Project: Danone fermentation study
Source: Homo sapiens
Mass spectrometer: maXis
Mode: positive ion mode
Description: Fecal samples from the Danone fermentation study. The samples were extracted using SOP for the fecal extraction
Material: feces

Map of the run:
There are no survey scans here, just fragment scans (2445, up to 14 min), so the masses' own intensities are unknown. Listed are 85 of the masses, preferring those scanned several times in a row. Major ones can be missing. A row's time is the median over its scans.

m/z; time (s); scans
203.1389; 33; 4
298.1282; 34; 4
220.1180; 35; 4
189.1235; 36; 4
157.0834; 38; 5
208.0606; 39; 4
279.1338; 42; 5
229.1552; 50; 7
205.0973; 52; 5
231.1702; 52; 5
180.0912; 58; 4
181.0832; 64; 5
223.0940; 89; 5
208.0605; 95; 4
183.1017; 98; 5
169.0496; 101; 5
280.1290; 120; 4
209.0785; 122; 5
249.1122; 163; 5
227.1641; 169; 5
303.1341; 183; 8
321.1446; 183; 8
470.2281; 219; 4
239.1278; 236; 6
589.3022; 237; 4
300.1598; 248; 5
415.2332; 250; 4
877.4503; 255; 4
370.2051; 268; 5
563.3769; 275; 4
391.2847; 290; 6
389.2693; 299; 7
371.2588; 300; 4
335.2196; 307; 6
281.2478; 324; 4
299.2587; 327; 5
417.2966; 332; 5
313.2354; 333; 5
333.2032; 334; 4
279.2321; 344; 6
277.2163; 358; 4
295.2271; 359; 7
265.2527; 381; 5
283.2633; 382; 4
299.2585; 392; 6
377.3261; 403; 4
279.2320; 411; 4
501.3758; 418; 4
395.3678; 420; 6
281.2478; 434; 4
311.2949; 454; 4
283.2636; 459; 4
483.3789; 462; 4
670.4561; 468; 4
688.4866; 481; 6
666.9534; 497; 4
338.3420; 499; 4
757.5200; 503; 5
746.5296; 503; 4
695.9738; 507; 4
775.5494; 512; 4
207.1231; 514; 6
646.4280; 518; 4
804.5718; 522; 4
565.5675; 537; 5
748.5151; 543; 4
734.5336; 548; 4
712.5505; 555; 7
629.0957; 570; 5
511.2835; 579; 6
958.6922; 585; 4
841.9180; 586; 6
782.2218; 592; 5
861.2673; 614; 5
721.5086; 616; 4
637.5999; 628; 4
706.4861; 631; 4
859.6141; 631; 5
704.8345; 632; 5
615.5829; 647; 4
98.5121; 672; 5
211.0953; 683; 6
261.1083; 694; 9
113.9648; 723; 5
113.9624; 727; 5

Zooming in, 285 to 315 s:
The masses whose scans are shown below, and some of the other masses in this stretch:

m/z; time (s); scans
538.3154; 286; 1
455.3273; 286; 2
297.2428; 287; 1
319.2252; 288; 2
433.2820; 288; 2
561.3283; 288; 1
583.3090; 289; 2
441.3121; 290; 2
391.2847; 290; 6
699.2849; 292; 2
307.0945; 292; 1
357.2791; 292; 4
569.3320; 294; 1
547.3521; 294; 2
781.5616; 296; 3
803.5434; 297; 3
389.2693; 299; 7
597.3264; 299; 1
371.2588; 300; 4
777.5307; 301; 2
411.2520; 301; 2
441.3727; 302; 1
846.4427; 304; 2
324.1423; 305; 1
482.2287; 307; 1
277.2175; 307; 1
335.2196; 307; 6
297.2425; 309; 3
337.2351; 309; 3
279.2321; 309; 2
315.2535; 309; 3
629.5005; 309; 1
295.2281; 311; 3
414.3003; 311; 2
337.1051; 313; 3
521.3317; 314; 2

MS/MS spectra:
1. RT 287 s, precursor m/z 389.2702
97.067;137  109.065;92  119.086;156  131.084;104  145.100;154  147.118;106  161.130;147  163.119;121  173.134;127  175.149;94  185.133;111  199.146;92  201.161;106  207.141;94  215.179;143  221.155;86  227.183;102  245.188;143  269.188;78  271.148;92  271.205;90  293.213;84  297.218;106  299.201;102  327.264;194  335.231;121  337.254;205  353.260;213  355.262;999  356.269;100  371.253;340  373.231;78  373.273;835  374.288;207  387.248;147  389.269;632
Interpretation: Composition C24H37O4+; not identified further. A better scan would help confirm this.

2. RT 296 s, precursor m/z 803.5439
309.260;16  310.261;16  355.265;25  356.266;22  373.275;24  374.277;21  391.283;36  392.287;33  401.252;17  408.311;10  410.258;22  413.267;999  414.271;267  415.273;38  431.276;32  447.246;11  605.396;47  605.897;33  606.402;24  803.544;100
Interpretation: Composition C48H76NaO8+; not identified further. A better scan would help confirm this. (p = 0.95)

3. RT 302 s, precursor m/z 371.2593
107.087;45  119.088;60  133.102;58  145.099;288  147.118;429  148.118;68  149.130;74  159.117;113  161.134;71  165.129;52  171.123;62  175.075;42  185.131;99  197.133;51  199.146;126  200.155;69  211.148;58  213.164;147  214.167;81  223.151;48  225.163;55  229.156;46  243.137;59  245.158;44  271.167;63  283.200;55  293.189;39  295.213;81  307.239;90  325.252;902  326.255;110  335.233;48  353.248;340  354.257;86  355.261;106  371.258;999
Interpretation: Composition C24H35O3+; not identified further. A better scan would help confirm this. (p = 0.98).
Peak formulas, by exact mass: 133.102 C10H13+; 159.117 C12H15+; 175.075 C11H11O2+ loss of C13H24O; 197.133 C15H17+ loss of C9H18O3; 211.148 C16H19+ loss of C8H16O3; 213.164 C16H21+ loss of C8H14O3; 225.163 C17H21+ loss of C7H14O3; 243.137 C16H19O2+ loss of C8H16O; 293.189 C21H25O+; 325.252 C23H33O+ loss of CH2O2; 353.248 C24H33O2+ loss of H2O; 371.258 C24H35O3+ precursor

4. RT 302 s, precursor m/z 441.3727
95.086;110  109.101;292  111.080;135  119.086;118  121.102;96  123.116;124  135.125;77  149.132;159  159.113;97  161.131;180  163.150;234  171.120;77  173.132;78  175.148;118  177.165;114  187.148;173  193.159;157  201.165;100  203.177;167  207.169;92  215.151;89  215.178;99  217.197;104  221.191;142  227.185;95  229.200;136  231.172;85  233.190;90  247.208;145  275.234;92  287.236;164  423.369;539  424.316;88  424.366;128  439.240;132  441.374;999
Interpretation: Tentative composition C30H49O2+. Possibly formed in the source.

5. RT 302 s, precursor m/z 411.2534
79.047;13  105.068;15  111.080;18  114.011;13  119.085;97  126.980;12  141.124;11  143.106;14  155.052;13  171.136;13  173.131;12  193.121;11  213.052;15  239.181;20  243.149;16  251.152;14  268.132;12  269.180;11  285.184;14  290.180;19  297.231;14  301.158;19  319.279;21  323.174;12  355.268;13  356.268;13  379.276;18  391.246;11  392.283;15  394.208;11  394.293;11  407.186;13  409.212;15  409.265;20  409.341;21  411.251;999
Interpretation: Tentative composition C26H35O4+.

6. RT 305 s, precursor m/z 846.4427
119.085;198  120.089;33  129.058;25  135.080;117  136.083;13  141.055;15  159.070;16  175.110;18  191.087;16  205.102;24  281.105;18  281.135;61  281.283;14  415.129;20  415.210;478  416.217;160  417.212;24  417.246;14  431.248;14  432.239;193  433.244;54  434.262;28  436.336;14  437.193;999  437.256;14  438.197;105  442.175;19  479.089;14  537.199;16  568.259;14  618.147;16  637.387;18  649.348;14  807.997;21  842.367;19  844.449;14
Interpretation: Tentative composition C48H64NO12+. This ion alone may not settle the call.

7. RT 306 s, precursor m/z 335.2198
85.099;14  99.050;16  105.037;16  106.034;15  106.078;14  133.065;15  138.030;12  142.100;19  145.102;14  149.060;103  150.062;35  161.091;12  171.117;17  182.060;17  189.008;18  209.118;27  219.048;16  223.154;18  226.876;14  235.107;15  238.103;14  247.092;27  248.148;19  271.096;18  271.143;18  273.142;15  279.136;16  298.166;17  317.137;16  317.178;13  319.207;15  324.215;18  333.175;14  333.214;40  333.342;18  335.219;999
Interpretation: Tentative composition C18H32NaO4+.

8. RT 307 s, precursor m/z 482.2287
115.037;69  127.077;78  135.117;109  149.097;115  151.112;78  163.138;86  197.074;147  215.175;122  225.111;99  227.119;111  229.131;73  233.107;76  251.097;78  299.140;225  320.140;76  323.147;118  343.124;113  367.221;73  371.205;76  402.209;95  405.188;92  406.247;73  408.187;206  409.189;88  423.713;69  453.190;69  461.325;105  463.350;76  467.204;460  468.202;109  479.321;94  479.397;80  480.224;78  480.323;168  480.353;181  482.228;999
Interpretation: Fragments with one fitting formula: 151.112 C10H15O+, 135.117 C10H15+.

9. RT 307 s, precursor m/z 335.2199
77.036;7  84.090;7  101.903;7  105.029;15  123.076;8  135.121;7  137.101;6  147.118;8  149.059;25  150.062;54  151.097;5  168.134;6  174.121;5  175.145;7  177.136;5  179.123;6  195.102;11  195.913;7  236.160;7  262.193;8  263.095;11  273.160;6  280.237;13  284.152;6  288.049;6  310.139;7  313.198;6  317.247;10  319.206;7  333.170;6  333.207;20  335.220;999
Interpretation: Composition C18H32NaO4+; not identified further. A better scan would help confirm this.

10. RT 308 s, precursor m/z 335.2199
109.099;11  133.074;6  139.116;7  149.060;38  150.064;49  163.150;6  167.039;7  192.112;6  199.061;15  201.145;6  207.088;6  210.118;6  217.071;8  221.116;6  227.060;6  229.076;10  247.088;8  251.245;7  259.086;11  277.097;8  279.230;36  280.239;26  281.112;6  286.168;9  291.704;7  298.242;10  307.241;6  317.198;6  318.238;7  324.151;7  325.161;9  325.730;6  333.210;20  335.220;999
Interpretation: Tentative composition C18H32NaO4+.

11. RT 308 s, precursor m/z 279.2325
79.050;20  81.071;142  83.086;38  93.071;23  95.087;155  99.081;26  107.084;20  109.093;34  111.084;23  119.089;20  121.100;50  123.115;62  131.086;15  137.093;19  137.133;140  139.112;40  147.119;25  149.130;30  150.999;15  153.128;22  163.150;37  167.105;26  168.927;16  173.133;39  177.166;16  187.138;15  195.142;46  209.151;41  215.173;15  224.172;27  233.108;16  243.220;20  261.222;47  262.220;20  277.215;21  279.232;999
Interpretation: Composition C18H31O2+; not identified further.

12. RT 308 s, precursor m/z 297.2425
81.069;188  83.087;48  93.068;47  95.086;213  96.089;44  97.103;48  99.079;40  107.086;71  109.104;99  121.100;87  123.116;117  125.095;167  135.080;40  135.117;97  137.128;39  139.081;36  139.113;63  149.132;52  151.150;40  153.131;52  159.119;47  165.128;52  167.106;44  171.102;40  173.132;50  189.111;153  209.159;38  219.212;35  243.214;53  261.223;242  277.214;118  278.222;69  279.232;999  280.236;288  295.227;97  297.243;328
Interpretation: Composition C18H33O3+; not identified further. A better scan would help confirm this. (p = 0.98).
Peak formulas, by exact mass: 81.069 C6H9+; 95.086 C7H11+; 107.086 C8H11+ loss of C10H22O3; 121.100 C9H13+ loss of C9H20O3; 123.116 C9H15+ loss of C9H18O3; 125.095 C8H13O+ loss of C10H20O2; 135.117 C10H15+ loss of C8H18O3; 149.132 C11H17+ loss of C7H16O3; 165.128 C11H17O+ loss of C7H16O2; 167.106 C10H15O2+ loss of C8H18O; 171.102 C9H15O3+ loss of C9H18; 279.232 C18H31O2+ loss of H2O; 297.243 C18H33O3+ precursor

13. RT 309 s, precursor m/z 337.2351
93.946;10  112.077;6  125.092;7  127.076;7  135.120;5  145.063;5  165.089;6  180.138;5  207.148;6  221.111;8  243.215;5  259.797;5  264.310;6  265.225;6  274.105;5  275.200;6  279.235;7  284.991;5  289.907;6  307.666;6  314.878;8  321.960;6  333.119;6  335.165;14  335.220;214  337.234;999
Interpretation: Tentative composition C18H34NaO4+.

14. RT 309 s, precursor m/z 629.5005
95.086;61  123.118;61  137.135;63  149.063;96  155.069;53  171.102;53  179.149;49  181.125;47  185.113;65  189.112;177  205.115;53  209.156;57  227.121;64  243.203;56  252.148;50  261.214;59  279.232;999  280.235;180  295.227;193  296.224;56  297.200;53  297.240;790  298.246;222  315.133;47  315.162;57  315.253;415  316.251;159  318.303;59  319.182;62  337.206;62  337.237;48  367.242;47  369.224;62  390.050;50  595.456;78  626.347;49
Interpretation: Fragments with one fitting formula: 171.102 C9H15O3+, 123.118 C9H15+, 95.086 C7H11+.

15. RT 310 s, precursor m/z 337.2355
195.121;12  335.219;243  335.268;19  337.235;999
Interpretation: Tentative composition C18H34NaO4+.

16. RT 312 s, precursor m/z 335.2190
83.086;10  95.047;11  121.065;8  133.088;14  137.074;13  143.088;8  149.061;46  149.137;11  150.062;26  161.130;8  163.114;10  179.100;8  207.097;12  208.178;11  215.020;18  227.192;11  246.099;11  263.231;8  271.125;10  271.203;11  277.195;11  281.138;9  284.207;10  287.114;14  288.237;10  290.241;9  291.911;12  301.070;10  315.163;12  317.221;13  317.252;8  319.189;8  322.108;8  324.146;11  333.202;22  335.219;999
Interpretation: Tentative composition C18H32NaO4+.

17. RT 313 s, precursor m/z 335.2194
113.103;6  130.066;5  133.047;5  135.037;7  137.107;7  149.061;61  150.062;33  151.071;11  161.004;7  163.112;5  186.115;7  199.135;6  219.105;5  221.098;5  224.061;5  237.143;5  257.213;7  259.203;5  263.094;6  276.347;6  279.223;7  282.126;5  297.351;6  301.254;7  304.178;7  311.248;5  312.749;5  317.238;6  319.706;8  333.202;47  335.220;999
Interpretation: Tentative composition C18H32NaO4+. A better scan would help confirm this.

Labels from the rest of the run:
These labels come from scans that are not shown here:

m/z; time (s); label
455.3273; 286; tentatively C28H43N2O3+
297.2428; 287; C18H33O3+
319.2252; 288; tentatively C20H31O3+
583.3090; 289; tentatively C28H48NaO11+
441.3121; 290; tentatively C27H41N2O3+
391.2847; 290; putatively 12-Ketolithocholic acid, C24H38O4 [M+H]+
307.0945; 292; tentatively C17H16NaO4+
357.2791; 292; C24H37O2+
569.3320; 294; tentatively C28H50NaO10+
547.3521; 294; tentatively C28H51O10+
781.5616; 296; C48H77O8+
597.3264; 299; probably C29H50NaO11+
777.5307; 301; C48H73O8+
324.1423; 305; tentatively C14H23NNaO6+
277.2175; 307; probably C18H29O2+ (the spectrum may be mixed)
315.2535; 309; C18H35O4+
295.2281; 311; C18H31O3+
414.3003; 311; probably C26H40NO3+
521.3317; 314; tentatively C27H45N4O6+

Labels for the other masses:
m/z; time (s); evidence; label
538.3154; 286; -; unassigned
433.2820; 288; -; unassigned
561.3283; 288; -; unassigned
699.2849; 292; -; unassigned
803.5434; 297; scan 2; probably C48H76NaO8+
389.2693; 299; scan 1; probably C24H37O4+
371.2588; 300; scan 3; probably C24H35O3+
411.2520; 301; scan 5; tentatively C26H35O4+
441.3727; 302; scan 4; tentatively C30H49O2+
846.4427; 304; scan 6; tentatively C48H64NO12+
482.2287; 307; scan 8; unassigned
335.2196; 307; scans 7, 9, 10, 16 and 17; tentatively C18H32NaO4+
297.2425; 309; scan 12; probably C18H33O3+
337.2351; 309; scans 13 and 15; tentatively C18H34NaO4+
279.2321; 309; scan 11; probably C18H31O2+
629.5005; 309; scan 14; unassigned
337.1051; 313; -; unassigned